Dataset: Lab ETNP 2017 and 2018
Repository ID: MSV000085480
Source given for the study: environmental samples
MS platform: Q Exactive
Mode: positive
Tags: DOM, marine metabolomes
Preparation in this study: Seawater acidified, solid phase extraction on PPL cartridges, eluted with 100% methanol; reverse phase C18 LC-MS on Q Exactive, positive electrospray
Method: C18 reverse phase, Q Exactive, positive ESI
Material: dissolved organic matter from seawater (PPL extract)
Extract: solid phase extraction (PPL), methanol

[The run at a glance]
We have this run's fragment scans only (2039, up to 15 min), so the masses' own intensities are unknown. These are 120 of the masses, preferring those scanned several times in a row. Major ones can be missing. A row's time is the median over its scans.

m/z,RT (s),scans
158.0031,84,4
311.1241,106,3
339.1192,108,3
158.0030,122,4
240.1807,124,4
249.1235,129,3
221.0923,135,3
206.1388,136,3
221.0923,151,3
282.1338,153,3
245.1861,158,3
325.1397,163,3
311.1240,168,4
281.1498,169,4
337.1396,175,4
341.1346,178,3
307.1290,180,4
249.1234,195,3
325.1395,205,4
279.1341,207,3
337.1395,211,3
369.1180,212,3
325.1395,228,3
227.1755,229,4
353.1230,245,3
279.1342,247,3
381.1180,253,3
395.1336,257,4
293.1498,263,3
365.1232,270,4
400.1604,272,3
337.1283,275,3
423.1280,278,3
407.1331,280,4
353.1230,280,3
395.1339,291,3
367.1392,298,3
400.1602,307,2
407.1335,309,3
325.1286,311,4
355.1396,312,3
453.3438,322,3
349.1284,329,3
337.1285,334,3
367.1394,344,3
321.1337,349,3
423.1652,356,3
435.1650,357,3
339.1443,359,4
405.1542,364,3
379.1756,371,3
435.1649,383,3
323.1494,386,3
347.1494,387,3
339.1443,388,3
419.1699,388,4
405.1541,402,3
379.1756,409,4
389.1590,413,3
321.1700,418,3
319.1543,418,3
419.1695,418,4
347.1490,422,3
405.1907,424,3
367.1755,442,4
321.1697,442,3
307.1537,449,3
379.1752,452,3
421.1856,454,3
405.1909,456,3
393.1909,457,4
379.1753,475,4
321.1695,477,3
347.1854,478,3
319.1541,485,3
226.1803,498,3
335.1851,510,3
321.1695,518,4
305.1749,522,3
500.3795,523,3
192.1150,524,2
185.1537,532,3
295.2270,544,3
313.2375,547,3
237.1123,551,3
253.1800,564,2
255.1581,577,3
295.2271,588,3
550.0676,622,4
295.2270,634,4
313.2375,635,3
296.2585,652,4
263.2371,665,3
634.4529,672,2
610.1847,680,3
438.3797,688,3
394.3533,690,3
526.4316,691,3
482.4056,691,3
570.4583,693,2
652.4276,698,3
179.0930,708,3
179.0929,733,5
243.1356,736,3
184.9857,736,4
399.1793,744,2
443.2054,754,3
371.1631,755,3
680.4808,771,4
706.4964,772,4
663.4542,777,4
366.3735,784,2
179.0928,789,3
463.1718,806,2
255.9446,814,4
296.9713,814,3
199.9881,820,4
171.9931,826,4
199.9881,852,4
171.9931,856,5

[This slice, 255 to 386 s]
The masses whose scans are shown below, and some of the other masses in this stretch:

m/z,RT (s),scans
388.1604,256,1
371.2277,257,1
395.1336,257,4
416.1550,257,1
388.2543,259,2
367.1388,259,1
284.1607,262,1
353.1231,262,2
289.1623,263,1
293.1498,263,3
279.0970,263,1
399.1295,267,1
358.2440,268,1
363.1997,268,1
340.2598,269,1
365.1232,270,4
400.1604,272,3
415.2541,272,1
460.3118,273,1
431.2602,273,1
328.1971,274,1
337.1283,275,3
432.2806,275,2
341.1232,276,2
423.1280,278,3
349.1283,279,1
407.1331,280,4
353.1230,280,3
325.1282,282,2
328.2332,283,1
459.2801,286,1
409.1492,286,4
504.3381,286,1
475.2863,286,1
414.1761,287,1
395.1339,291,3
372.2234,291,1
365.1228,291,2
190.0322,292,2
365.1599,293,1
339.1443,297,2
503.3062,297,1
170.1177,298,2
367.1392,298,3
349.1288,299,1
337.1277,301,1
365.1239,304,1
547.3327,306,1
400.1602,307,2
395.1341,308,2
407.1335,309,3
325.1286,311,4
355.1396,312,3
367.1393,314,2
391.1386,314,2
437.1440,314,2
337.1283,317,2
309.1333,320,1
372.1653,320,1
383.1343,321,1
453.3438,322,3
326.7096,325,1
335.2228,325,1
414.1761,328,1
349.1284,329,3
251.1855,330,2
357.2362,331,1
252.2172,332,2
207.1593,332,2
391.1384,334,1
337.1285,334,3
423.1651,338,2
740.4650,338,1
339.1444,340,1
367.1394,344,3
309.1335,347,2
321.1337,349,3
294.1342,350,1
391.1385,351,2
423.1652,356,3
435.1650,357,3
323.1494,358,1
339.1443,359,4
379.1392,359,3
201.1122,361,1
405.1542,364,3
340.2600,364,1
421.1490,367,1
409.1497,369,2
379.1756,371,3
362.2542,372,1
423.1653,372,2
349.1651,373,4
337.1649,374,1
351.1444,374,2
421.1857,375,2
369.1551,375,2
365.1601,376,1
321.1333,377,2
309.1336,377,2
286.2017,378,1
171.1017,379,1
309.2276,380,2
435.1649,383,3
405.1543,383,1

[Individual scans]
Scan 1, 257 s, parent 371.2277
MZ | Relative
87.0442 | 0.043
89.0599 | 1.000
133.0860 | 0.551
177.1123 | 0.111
[M+H]+ of C16H34O9: Octaethylene glycol, OCCOCCOCCOCCOCCOCCOCCOCCO. Class: Organooxygen compounds.
Ranked candidates for C16H34O9 [M+H]+:
92% Octaethylene glycol, OCCOCCOCCOCCOCCOCCOCCOCCO
8% something else
Assigned peaks:
87.0442: C4H7O2+
89.0599: C4H9O2+
133.0860: C6H13O3+
177.1123: C8H17O4+

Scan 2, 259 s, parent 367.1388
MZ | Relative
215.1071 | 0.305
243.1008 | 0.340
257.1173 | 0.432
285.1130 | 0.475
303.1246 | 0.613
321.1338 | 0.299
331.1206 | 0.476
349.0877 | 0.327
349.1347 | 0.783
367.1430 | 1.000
Mass differences fit CH2O2 to 321.1338. Formula: undetermined. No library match.

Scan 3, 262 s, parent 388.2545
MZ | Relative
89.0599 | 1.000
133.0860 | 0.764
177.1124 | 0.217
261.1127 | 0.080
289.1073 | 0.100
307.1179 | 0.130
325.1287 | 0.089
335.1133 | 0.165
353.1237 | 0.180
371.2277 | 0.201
Appears at about the same time as scan 1, and the two masses fit one molecule, C16H34O9, as [M+H]+ there and [M+NH4]+ here. [M+NH4]+ of C16H34O9, probably Octaethylene glycol, OCCOCCOCCOCCOCCOCCOCCOCCO.
Ranked candidates for C16H34O9 [M+NH4]+:
83% Octaethylene glycol, OCCOCCOCCOCCOCCOCCOCCOCCO
17% something else
Assigned peaks:
89.0599: C4H9O2+
133.0860: C6H13O3+
177.1124: C8H17O4+
371.2277: C16H35O9+ (loss of NH3)

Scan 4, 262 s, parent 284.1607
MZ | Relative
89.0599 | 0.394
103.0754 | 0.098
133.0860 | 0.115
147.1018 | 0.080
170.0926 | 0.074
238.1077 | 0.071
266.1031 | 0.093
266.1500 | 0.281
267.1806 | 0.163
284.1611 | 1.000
Tentative composition C13H22N3O4+.
Assigned peaks:
89.0599: C4H9O2+
103.0754: C5H11O2+
133.0860: C6H13O3+
147.1018: C7H15O3+
170.0926: C7H12N3O2+
238.1077: C12H16NO4+ (loss of CH6N2)
266.1500: C13H20N3O3+ (loss of H2O)
284.1611: precursor

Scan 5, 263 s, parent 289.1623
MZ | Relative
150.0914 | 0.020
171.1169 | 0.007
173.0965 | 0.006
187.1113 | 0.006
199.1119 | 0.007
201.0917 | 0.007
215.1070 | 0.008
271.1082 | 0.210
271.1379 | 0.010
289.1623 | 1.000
Composition C12H26NaO6+; not identified further. This ion alone may not settle the call.

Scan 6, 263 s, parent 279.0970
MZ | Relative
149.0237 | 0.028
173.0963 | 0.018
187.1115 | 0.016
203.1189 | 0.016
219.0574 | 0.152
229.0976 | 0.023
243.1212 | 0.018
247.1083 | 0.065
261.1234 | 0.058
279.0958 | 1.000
Probably not a sample metabolite as such: calcium adduct ion, CaC13H21NOS+.

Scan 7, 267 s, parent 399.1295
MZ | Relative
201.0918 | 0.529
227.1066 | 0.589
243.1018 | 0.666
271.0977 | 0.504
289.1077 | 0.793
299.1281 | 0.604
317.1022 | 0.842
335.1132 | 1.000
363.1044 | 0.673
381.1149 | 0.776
Probably not a sample metabolite as such: calcium adduct ion, CaC15H28O8Na+.

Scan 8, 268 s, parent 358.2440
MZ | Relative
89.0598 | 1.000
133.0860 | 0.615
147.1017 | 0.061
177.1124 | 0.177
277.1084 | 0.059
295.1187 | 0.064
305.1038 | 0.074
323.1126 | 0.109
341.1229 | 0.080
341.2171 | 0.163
C15H36NO8+; most likely C15H32O8 as [M+NH4]+. No structure assigned. Class: Organooxygen compounds.
Ranked candidates for C15H32O8 [M+NH4]+:
8% COCCOCCOCCOCCOCCOCCOCCO
5% OCCCOCCOCCOCCOCCOCCOCCO
87% something else
Assigned peaks:
89.0598: C4H9O2+
133.0860: C6H13O3+
147.1017: C7H15O3+
177.1124: C8H17O4+
341.2171: C15H33O8+ (loss of NH3)

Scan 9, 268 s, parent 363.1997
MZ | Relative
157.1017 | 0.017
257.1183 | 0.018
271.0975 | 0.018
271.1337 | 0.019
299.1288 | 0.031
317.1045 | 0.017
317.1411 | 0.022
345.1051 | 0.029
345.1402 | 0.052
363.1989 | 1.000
Elutes with scan 8, and together they fit one molecule, C15H32O8, as [M+NH4]+ there and [M+Na]+ here. So this ion is probably C15H32NaO8+.

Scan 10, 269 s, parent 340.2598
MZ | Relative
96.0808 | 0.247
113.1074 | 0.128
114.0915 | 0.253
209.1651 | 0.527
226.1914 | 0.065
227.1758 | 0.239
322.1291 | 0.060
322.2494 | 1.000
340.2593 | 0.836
Tentatively O=C1CCCCCNC(=O)CCCCCNC(=O)CCCCCN1 (C18H33N3O3, [M+H]+). Class: Lactams.
Ranked candidates:
69% O=C1CCCCCNC(=O)CCCCCNC(=O)CCCCCN1 as [M+H]+
3% 6-[6-(6-aminohexanoylamino)hexanoylamino]hexanoic acid, NCCCCCC(=O)NCCCCCC(=O)NCCCCCC(=O)O as [M+H-H2O]+
28% something else
Assigned peaks:
96.0808: C6H10N+
113.1074: C6H13N2+
114.0915: C6H12NO+
209.1651: C12H21N2O+
226.1914: C12H24N3O+
227.1758: C12H23N2O2+
322.2494: C18H32N3O2+ (loss of H2O)
340.2593: precursor

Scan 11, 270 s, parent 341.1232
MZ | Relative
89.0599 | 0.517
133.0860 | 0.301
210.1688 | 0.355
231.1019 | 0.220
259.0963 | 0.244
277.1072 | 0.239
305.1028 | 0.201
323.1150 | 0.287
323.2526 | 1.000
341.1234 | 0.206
Tentative composition C16H21O8+.
Assigned peaks:
89.0599: C4H9O2+
133.0860: C6H13O3+
231.1019: C14H15O3+
259.0963: C15H15O4+
277.1072: C15H17O5+ (loss of CH2O2 + H2O)
305.1028: C16H17O6+ (loss of 2 H2O)
341.1234: precursor

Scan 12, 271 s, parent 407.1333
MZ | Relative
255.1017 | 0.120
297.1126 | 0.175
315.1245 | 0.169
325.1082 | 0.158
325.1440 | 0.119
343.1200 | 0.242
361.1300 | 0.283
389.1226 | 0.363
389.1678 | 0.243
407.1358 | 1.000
Probably not a sample metabolite as such: calcium adduct ion, CaC18H27N2O4S+.

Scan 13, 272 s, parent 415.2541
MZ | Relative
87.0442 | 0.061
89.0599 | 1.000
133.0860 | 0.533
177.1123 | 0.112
[M+H]+ of C18H38O10: Nonaethylene glycol, OCCOCCOCCOCCOCCOCCOCCOCCOCCO. Class: Organooxygen compounds.
Ranked candidates for C18H38O10 [M+H]+:
92% Nonaethylene glycol, OCCOCCOCCOCCOCCOCCOCCOCCOCCO
8% something else
Assigned peaks:
87.0442: C4H7O2+
89.0599: C4H9O2+
133.0860: C6H13O3+
177.1123: C8H17O4+

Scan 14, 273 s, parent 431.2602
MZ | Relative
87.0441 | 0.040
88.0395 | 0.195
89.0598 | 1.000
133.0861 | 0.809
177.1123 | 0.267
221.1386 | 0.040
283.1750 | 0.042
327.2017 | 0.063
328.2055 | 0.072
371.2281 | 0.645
C17H39N2O10+; most likely C17H35NO10 as [M+NH4]+. No structure assigned.
Ranked candidates for C17H35NO10 [M+NH4]+:
22% NC(=O)OCCOCCOCCOCCOCCOCCOCCOCCO (in silico)
78% something else
Assigned peaks:
87.0441: C4H7O2+
88.0395: C3H6NO2+
89.0598: C4H9O2+
133.0861: C6H13O3+
177.1123: C8H17O4+
283.1750: C12H27O7+
327.2017: C14H31O8+
371.2281: C16H35O9+ (loss of CH4N2O)

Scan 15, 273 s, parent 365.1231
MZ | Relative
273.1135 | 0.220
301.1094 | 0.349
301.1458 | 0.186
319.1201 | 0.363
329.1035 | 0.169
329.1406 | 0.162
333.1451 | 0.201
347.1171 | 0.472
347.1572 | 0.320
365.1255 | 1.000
Tentative composition C18H21O8+.
Assigned peaks:
273.1135: C16H17O4+ (loss of C2H4O4)
329.1035: C18H17O6+ (loss of 2 H2O)
365.1255: precursor

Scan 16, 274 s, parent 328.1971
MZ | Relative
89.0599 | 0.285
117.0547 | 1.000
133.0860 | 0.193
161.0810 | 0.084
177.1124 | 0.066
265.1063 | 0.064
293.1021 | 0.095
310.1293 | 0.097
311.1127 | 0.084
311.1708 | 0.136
[M+NH4]+ of C13H26O8; a weak lead is COC(=O)COCCOCCOCCOCCOCCO or something close to it.
Ranked candidates for C13H26O8 [M+NH4]+:
24% COC(=O)COCCOCCOCCOCCOCCO
76% something else
Assigned peaks:
89.0599: C4H9O2+
117.0547: C5H9O3+
133.0860: C6H13O3+
161.0810: C7H13O4+
177.1124: C8H17O4+
311.1708: C13H27O8+ (loss of NH3)

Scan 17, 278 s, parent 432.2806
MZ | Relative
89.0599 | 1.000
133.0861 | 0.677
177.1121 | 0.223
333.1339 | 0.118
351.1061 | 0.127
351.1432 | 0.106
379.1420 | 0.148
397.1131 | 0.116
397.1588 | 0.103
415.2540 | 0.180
Elutes with scan 13, and the two masses fit one molecule, C18H38O10, as [M+H]+ there and [M+NH4]+ here. So this ion is probably C18H42NO10+.
Assigned peaks:
89.0599: C4H9O2+
133.0861: C6H13O3+
177.1121: C8H17O4+
415.2540: C18H39O10+ (loss of NH3)

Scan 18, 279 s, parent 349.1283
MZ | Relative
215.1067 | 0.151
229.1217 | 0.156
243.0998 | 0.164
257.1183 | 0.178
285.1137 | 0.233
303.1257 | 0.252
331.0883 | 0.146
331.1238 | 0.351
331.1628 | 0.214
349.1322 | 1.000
Formula: undetermined. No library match.

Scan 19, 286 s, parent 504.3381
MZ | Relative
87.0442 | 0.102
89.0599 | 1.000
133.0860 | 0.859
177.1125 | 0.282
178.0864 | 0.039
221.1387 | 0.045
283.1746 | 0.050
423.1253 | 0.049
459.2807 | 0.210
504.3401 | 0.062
Tentatively CCOCCOCCOCCOCCOCCOCCOCCOCCOCCOCCO (C22H46O11, [M+NH4]+). Class: Organooxygen compounds.
Ranked candidates for C22H46O11 [M+NH4]+:
63% CCOCCOCCOCCOCCOCCOCCOCCOCCOCCOCCO
3% OCCOCCOCCOCCOCCCCOCCOCCOCCOCCOCCO
34% something else
Assigned peaks:
87.0442: C4H7O2+
89.0599: C4H9O2+
133.0860: C6H13O3+
177.1125: C8H17O4+
221.1387: C10H21O5+
283.1746: C12H27O7+
459.2807: C20H43O11+ (loss of C2H7N)
504.3401: precursor

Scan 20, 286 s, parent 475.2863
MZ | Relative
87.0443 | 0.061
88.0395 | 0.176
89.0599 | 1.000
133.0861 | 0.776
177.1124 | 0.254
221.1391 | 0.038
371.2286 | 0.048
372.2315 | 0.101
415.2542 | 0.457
[M+NH4]+ of C19H39NO11, probably NC(=O)OCCOCCOCCOCCOCCOCCOCCOCCOCCO.
Ranked candidates for C19H39NO11 [M+NH4]+:
73% NC(=O)OCCOCCOCCOCCOCCOCCOCCOCCOCCO
27% something else
Assigned peaks:
87.0443: C4H7O2+
88.0395: C3H6NO2+
89.0599: C4H9O2+
133.0861: C6H13O3+
177.1124: C8H17O4+
371.2286: C16H35O9+
415.2542: C18H39O10+ (loss of CH4N2O)

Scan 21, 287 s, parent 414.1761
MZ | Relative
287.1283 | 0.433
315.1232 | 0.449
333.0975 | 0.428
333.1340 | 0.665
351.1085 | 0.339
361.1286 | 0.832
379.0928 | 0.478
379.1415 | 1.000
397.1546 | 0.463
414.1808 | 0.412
C19H28NO9+; most likely C19H24O9 as [M+NH4]+. No structure assigned.
Assigned peaks:
287.1283: C17H19O4+
315.1232: C18H19O5+
333.0975: C17H17O7+
333.1340: C18H21O6+
351.1085: C17H19O8+
361.1286: C19H21O7+ (loss of 2 H2O + NH3)
414.1808: precursor

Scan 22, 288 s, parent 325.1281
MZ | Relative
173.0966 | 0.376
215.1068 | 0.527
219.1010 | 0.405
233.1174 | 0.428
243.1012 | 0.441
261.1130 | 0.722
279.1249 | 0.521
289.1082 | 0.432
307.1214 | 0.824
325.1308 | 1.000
Mass differences fit 2 H2O to 289.1082, CH2O2 + H2O to 261.1130. Formula: undetermined. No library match.

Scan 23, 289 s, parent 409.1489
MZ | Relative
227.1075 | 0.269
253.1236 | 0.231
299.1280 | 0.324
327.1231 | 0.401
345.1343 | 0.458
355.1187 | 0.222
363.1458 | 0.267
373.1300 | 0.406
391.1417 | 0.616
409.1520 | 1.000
Composition C20H25O9+; not identified further.
Assigned peaks:
227.1075: C15H15O2+
253.1236: C17H17O2+
299.1280: C18H19O4+
327.1231: C19H19O5+
345.1343: C19H21O6+ (loss of CH2O2 + H2O)
355.1187: C20H19O6+ (loss of 3 H2O)
373.1300: C20H21O7+ (loss of 2 H2O)
409.1520: precursor

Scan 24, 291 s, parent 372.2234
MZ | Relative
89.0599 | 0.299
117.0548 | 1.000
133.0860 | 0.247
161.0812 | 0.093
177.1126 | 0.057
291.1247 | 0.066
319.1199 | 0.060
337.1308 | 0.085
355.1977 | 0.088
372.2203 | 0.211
[M+NH4]+ of C15H30O9; a weak lead is COC(=O)COCCOCCOCCOCCOCCOCCO or something close to it. Class: Carboxylic acids and derivatives.
Ranked candidates for C15H30O9 [M+NH4]+:
17% COC(=O)COCCOCCOCCOCCOCCOCCO
4% O=C(O)CCOCCOCCOCCOCCOCCOCCO
79% something else
Assigned peaks:
89.0599: C4H9O2+
117.0548: C5H9O3+
133.0860: C6H13O3+
161.0812: C7H13O4+
177.1126: C8H17O4+
355.1977: C15H31O9+ (loss of NH3)
372.2203: precursor

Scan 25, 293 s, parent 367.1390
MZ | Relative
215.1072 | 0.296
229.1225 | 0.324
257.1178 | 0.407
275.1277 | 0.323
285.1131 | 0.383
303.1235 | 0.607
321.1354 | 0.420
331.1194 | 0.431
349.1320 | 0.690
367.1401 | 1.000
C18H23O8+; most likely C18H22O8 as [M+H]+. No structure assigned.
Assigned peaks:
215.1072: C14H15O2+
229.1225: C15H17O2+
257.1178: C16H17O3+
275.1277: C16H19O4+ (loss of C2H4O4)
285.1131: C17H17O4+
303.1235: C17H19O5+ (loss of CH2O2 + H2O)
367.1401: precursor

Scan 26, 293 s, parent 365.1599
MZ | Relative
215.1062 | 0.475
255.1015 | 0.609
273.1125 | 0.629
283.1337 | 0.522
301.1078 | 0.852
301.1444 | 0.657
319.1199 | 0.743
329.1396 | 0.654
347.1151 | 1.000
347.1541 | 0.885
Probably not a sample metabolite as such: calcium adduct ion, CaC13H29N2O7+.

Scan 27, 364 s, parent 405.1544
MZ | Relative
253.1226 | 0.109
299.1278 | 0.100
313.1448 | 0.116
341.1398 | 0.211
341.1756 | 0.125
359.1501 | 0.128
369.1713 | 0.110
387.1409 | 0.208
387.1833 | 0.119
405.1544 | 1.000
Probably not a sample metabolite as such: calcium adduct ion, CaC15H29N2O8+.

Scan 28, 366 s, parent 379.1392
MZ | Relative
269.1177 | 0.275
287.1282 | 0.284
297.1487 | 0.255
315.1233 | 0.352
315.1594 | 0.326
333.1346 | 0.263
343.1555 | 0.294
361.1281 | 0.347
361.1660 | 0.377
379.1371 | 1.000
Composition C19H23O8+; not identified further.
Assigned peaks:
269.1177: C17H17O3+
287.1282: C17H19O4+ (loss of C2H4O4)
315.1233: C18H19O5+ (loss of CH2O2 + H2O)
333.1346: C18H21O6+ (loss of CH2O2)
361.1281: C19H21O7+ (loss of H2O)
379.1371: precursor

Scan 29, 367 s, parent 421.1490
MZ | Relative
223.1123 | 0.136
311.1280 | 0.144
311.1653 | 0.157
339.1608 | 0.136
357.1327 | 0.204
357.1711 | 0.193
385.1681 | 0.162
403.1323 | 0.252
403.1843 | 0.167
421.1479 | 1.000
Tentative composition C21H25O9+.
Assigned peaks:
223.1123: C16H15O+
311.1280: C19H19O4+
357.1327: C20H21O6+ (loss of CH2O2 + H2O)
421.1479: precursor

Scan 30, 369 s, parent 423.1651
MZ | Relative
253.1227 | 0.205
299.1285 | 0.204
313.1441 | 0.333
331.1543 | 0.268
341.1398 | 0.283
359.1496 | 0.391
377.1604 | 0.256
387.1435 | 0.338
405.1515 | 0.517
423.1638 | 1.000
C21H27O9+; most likely C21H26O9 as [M+H]+. No structure assigned.
Assigned peaks:
253.1227: C17H17O2+
299.1285: C18H19O4+
313.1441: C19H21O4+
331.1543: C19H23O5+ (loss of C2H4O4)
341.1398: C20H21O5+
359.1496: C20H23O6+ (loss of CH2O2 + H2O)
377.1604: C20H25O7+ (loss of CH2O2)
387.1435: C21H23O7+ (loss of 2 H2O)
423.1638: precursor

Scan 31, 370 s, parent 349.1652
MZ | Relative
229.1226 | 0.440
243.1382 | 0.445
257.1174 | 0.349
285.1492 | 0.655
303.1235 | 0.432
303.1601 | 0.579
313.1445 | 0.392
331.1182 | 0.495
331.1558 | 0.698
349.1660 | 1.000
C19H25O6+; most likely C19H24O6 as [M+H]+. No structure assigned.
Assigned peaks:
229.1226: C15H17O2+
243.1382: C16H19O2+
257.1174: C16H17O3+ (loss of C3H8O3)
285.1492: C18H21O3+ (loss of CH2O2 + H2O)
303.1235: C17H19O5+ (loss of C2H6O)
303.1601: C18H23O4+ (loss of CH2O2)
313.1445: C19H21O4+ (loss of 2 H2O)
349.1660: precursor

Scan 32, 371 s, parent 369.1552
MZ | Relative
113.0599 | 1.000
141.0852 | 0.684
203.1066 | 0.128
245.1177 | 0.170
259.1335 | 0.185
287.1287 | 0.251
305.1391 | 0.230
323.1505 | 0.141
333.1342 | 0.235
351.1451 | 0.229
Tentative composition C18H25O8+.
Assigned peaks:
113.0599: C6H9O2+
203.1066: C13H15O2+
245.1177: C15H17O3+
259.1335: C16H19O3+
287.1287: C17H19O4+
305.1391: C17H21O5+ (loss of CH2O2 + H2O)
323.1505: C17H23O6+ (loss of CH2O2)
333.1342: C18H21O6+ (loss of 2 H2O)
351.1451: C18H23O7+ (loss of H2O)

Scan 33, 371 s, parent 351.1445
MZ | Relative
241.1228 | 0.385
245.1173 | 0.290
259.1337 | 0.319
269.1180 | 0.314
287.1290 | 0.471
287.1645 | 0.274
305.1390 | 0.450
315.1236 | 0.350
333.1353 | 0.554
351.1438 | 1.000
C18H23O7+; most likely C18H22O7 as [M+H]+. No structure assigned.
Assigned peaks:
241.1228: C16H17O2+
245.1173: C15H17O3+
259.1337: C16H19O3+ (loss of C2H4O4)
269.1180: C17H17O3+
287.1290: C17H19O4+ (loss of CH2O2 + H2O)
305.1390: C17H21O5+ (loss of CH2O2)
315.1236: C18H19O5+ (loss of 2 H2O)
351.1438: precursor

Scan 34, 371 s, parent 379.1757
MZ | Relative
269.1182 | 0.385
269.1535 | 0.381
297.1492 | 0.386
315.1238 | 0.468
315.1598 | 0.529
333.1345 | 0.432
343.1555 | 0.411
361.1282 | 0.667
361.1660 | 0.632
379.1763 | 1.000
C20H27O7+; most likely C20H26O7 as [M+H]+. No structure assigned.
Assigned peaks:
269.1182: C17H17O3+
269.1535: C18H21O2+
297.1492: C19H21O3+
315.1238: C18H19O5+
315.1598: C19H23O4+ (loss of CH2O2 + H2O)
333.1345: C18H21O6+ (loss of C2H6O)
343.1555: C20H23O5+ (loss of 2 H2O)
361.1660: C20H25O6+ (loss of H2O)
379.1763: precursor

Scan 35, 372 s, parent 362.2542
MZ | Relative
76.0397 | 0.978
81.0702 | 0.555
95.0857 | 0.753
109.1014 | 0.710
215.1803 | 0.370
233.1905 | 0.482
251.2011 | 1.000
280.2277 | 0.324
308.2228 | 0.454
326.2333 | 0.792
C18H36NO6+; most likely C18H35NO6 as [M+H]+. No structure assigned. Class: Carboxylic acids and derivatives.
Ranked candidates for C18H35NO6 [M+H]+:
16% O=C(O)CNC(=O)CCCCCCCC(O)C(O)CCCCCCO (in silico)
84% something else
Assigned peaks:
76.0397: C2H6NO2+
81.0702: C6H9+
95.0857: C7H11+
109.1014: C8H13+
215.1803: C16H23+
233.1905: C16H25O+
251.2011: C16H27O2+
280.2277: C17H30NO2+
308.2228: C18H30NO3+ (loss of 3 H2O)
326.2333: C18H32NO4+ (loss of 2 H2O)

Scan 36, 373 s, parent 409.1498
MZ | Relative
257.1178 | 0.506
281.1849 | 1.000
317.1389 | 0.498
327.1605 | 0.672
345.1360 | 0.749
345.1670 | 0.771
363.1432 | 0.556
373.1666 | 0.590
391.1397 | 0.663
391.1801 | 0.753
Composition C20H25O9+; not identified further.
Assigned peaks:
257.1178: C16H17O3+
317.1389: C18H21O5+ (loss of C2H4O4)
363.1432: C19H23O7+ (loss of CH2O2)
391.1397: C20H23O8+ (loss of H2O)

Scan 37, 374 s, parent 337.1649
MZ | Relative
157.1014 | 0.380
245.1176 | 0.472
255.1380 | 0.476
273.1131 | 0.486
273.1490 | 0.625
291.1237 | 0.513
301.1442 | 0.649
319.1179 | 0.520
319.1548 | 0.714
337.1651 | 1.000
C18H25O6+; most likely C18H24O6 as [M+H]+. No structure assigned.
Assigned peaks:
157.1014: C12H13+
245.1176: C15H17O3+ (loss of C3H8O3)
255.1380: C17H19O2+
273.1131: C16H17O4+
273.1490: C17H21O3+ (loss of CH2O2 + H2O)
291.1237: C16H19O5+ (loss of C2H6O)
301.1442: C18H21O4+ (loss of 2 H2O)
319.1548: C18H23O5+ (loss of H2O)
337.1651: precursor

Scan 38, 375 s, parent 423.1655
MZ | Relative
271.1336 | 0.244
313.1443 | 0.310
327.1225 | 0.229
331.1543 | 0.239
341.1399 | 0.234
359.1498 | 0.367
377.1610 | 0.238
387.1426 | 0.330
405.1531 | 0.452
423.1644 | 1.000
C21H27O9+; most likely C21H26O9 as [M+H]+. No structure assigned. Class: Prenol lipids.
Assigned peaks:
271.1336: C17H19O3+
313.1443: C19H21O4+
327.1225: C19H19O5+
331.1543: C19H23O5+ (loss of C2H4O4)
341.1399: C20H21O5+
359.1498: C20H23O6+ (loss of CH2O2 + H2O)
377.1610: C20H25O7+ (loss of CH2O2)
423.1644: precursor

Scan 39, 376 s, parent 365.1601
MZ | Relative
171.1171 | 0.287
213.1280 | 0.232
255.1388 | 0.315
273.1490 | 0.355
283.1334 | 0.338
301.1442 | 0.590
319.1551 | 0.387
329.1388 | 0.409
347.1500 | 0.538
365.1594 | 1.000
C19H25O7+; most likely C19H24O7 as [M+H]+. No structure assigned.
Assigned peaks:
171.1171: C13H15+
213.1280: C15H17O+
255.1388: C17H19O2+
273.1490: C17H21O3+ (loss of C2H4O4)
283.1334: C18H19O3+
301.1442: C18H21O4+ (loss of CH2O2 + H2O)
319.1551: C18H23O5+ (loss of CH2O2)
329.1388: C19H21O5+ (loss of 2 H2O)
347.1500: C19H23O6+ (loss of H2O)
365.1594: precursor

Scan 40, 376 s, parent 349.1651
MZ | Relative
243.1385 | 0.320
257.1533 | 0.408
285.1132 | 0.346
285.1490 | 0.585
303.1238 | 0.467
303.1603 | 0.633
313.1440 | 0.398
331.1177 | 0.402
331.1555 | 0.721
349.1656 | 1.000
C19H25O6+; most likely C19H24O6 as [M+H]+. No structure assigned.
Assigned peaks:
243.1385: C16H19O2+
257.1533: C17H21O2+ (loss of C2H4O4)
285.1132: C17H17O4+
285.1490: C18H21O3+ (loss of CH2O2 + H2O)
303.1238: C17H19O5+ (loss of C2H6O)
303.1603: C18H23O4+ (loss of CH2O2)
313.1440: C19H21O4+ (loss of 2 H2O)
331.1555: C19H23O5+ (loss of H2O)
349.1656: precursor

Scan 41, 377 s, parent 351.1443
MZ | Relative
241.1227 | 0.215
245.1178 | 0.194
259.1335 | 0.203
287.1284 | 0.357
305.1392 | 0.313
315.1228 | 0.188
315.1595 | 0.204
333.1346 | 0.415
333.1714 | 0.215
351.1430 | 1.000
Composition C18H23O7+; not identified further.
Assigned peaks:
241.1227: C16H17O2+
245.1178: C15H17O3+
259.1335: C16H19O3+ (loss of C2H4O4)
287.1284: C17H19O4+ (loss of CH2O2 + H2O)
305.1392: C17H21O5+ (loss of CH2O2)
315.1228: C18H19O5+ (loss of 2 H2O)
333.1346: C18H21O6+ (loss of H2O)
351.1430: precursor

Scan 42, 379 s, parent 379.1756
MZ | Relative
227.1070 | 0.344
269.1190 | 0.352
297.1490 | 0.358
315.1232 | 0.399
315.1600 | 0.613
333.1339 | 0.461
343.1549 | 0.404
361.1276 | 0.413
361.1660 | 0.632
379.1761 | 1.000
C20H27O7+; most likely C20H26O7 as [M+H]+. No structure assigned.
Assigned peaks:
227.1070: C15H15O2+
297.1490: C19H21O3+
315.1232: C18H19O5+
315.1600: C19H23O4+ (loss of CH2O2 + H2O)
333.1339: C18H21O6+ (loss of C2H6O)
343.1549: C20H23O5+ (loss of 2 H2O)
361.1660: C20H25O6+ (loss of H2O)
379.1761: precursor

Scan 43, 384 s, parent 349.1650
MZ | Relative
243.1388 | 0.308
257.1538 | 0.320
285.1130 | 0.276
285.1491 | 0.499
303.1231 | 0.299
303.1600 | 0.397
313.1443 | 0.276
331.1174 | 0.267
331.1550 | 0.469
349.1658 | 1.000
C19H25O6+; most likely C19H24O6 as [M+H]+. No structure assigned.
Assigned peaks:
243.1388: C16H19O2+
257.1538: C17H21O2+ (loss of C2H4O4)
285.1130: C17H17O4+
285.1491: C18H21O3+ (loss of CH2O2 + H2O)
303.1231: C17H19O5+ (loss of C2H6O)
303.1600: C18H23O4+ (loss of CH2O2)
313.1443: C19H21O4+ (loss of 2 H2O)
331.1550: C19H23O5+ (loss of H2O)
349.1658: precursor

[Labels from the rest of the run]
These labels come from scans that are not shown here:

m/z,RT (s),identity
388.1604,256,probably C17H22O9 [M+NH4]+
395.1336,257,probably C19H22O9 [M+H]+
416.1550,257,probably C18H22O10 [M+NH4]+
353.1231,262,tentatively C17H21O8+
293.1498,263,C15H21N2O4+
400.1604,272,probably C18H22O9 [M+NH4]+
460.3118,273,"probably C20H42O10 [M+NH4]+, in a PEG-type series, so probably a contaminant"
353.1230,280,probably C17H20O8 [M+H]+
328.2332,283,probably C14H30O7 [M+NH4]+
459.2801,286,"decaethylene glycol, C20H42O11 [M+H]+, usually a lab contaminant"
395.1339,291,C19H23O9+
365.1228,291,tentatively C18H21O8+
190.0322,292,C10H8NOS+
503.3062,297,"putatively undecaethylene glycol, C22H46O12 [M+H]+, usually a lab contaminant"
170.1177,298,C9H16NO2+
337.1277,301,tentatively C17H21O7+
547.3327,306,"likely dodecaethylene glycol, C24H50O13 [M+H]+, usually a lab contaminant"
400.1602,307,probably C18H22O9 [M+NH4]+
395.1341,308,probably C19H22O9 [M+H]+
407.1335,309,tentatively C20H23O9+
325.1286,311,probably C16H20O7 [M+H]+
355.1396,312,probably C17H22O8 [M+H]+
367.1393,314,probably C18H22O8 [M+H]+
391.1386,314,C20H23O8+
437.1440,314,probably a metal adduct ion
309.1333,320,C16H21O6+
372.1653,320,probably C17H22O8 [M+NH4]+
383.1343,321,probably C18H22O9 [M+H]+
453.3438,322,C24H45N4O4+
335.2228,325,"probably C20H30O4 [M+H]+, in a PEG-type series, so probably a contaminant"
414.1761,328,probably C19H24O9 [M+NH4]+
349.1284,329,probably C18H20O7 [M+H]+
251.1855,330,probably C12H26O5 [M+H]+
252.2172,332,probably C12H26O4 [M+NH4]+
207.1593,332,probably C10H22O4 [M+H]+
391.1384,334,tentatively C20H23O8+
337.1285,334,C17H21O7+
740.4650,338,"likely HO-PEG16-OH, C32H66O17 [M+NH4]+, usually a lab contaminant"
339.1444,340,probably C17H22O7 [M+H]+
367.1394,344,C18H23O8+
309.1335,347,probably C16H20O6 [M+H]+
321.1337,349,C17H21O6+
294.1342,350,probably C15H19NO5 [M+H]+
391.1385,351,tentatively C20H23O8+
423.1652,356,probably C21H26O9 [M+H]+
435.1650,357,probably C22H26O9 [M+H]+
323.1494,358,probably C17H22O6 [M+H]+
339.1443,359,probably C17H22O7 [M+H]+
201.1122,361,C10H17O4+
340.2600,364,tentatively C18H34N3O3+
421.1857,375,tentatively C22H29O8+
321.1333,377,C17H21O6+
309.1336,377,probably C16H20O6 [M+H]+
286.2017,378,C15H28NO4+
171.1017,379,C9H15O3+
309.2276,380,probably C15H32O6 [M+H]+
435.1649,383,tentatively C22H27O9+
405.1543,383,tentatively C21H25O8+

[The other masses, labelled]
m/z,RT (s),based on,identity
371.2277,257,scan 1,"Octaethylene glycol, C16H34O9 [M+H]+, usually a lab contaminant"
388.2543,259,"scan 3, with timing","probably [M+NH4]+ of the molecule that gives 371.2277 (Octaethylene glycol), usually a lab contaminant"
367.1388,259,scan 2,unlabelled
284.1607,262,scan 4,tentatively C13H22N3O4+
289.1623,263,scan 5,probably C12H26NaO6+
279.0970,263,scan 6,probably a calcium adduct ion
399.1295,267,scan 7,probably a calcium adduct ion
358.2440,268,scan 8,probably C15H32O8 [M+NH4]+
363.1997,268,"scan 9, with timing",probably [M+Na]+ of the molecule that gives 358.2440 (C15H32O8)
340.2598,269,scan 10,"tentatively O=C1CCCCCNC(=O)CCCCCNC(=O)CCCCCN1, C18H33N3O3 [M+H]+, usually a lab contaminant"
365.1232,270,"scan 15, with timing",probably [M+H-H2O]+ of the molecule that gives 400.1604 (C18H22O9)
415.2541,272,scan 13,"Nonaethylene glycol, C18H38O10 [M+H]+, usually a lab contaminant"
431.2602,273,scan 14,probably C17H35NO10 [M+NH4]+
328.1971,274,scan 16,"tentatively COC(=O)COCCOCCOCCOCCOCCO or an isomer, C13H26O8 [M+NH4]+, usually a lab contaminant"
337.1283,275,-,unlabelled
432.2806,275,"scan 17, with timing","probably [M+NH4]+ of the molecule that gives 415.2541 (Nonaethylene glycol), usually a lab contaminant"
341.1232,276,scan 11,tentatively C16H21O8+
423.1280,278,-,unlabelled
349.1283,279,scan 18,unlabelled
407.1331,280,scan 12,probably a calcium adduct ion
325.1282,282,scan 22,unlabelled
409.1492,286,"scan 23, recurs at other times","C20H25O9+ (perhaps background, or a peak's tail)"
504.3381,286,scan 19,"tentatively CCOCCOCCOCCOCCOCCOCCOCCOCCOCCOCCO, C22H46O11 [M+NH4]+, usually a lab contaminant"
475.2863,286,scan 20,"likely NC(=O)OCCOCCOCCOCCOCCOCCOCCOCCOCCO, C19H39NO11 [M+NH4]+, usually a lab contaminant"
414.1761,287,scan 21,probably C19H24O9 [M+NH4]+
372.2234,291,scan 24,"tentatively COC(=O)COCCOCCOCCOCCOCCOCCO or an isomer, C15H30O9 [M+NH4]+, usually a lab contaminant"
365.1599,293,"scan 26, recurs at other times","probably a calcium adduct ion (perhaps background, or a peak's tail)"
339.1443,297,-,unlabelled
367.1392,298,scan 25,probably C18H22O8 [M+H]+
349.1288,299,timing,probably [M+H-H2O]+ of the molecule that gives 367.1392 (C18H22O8)
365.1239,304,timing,probably [M+H-H2O]+ of the molecule that gives 400.1602 (C18H22O9)
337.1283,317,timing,probably [M+H-H2O]+ of the molecule that gives 372.1653 (C17H22O8)
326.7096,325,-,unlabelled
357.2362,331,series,"probably a PEG-type polymer or detergent, one of a series 44.026 Da apart in neutral mass"
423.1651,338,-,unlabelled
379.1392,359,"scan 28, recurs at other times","C19H23O8+ (perhaps background, or a peak's tail)"
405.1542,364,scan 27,probably a calcium adduct ion
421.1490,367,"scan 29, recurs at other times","tentatively C21H25O9+ (perhaps background, or a peak's tail)"
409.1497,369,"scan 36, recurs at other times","C20H25O9+ (perhaps background, or a peak's tail)"
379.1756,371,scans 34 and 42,probably C20H26O7 [M+H]+
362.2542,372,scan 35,probably C18H35NO6 [M+H]+
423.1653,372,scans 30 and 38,probably C21H26O9 [M+H]+
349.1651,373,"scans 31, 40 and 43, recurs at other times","probably C19H24O6 [M+H]+ (perhaps background, or a peak's tail)"
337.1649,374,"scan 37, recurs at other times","probably C18H24O6 [M+H]+ (perhaps background, or a peak's tail)"
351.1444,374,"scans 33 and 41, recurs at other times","probably C18H22O7 [M+H]+ (perhaps background, or a peak's tail)"
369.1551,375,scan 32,tentatively C18H25O8+
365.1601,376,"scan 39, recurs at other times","probably C19H24O7 [M+H]+ (perhaps background, or a peak's tail)"

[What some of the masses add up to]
- At 257 s, 2 masses probably come from one molecule, Octaethylene glycol (C16H34O9), usually a lab contaminant: 371.2277 [M+H]+ and 388.2543 [M+NH4]+.
- At 268 s, 2 masses probably come from one molecule, C15H32O8: 358.2440 [M+NH4]+ and 363.1997 [M+Na]+.
- At 272 s, 2 masses probably come from one molecule, C18H22O9: 400.1604 [M+NH4]+ and 365.1232 [M+H-H2O]+.
- At 272 s, 2 masses probably come from one molecule, Nonaethylene glycol (C18H38O10), usually a lab contaminant: 415.2541 [M+H]+ and 432.2806 [M+NH4]+.
- At 298 s, 2 masses probably come from one molecule, C18H22O8: 367.1392 [M+H]+ and 349.1288 [M+H-H2O]+.
- At 307 s, 2 masses probably come from one molecule, C18H22O9: 400.1602 [M+NH4]+ and 365.1239 [M+H-H2O]+.
- At 320 s, 2 masses probably come from one molecule, C17H22O8: 372.1653 [M+NH4]+ and 337.1283 [M+H-H2O]+.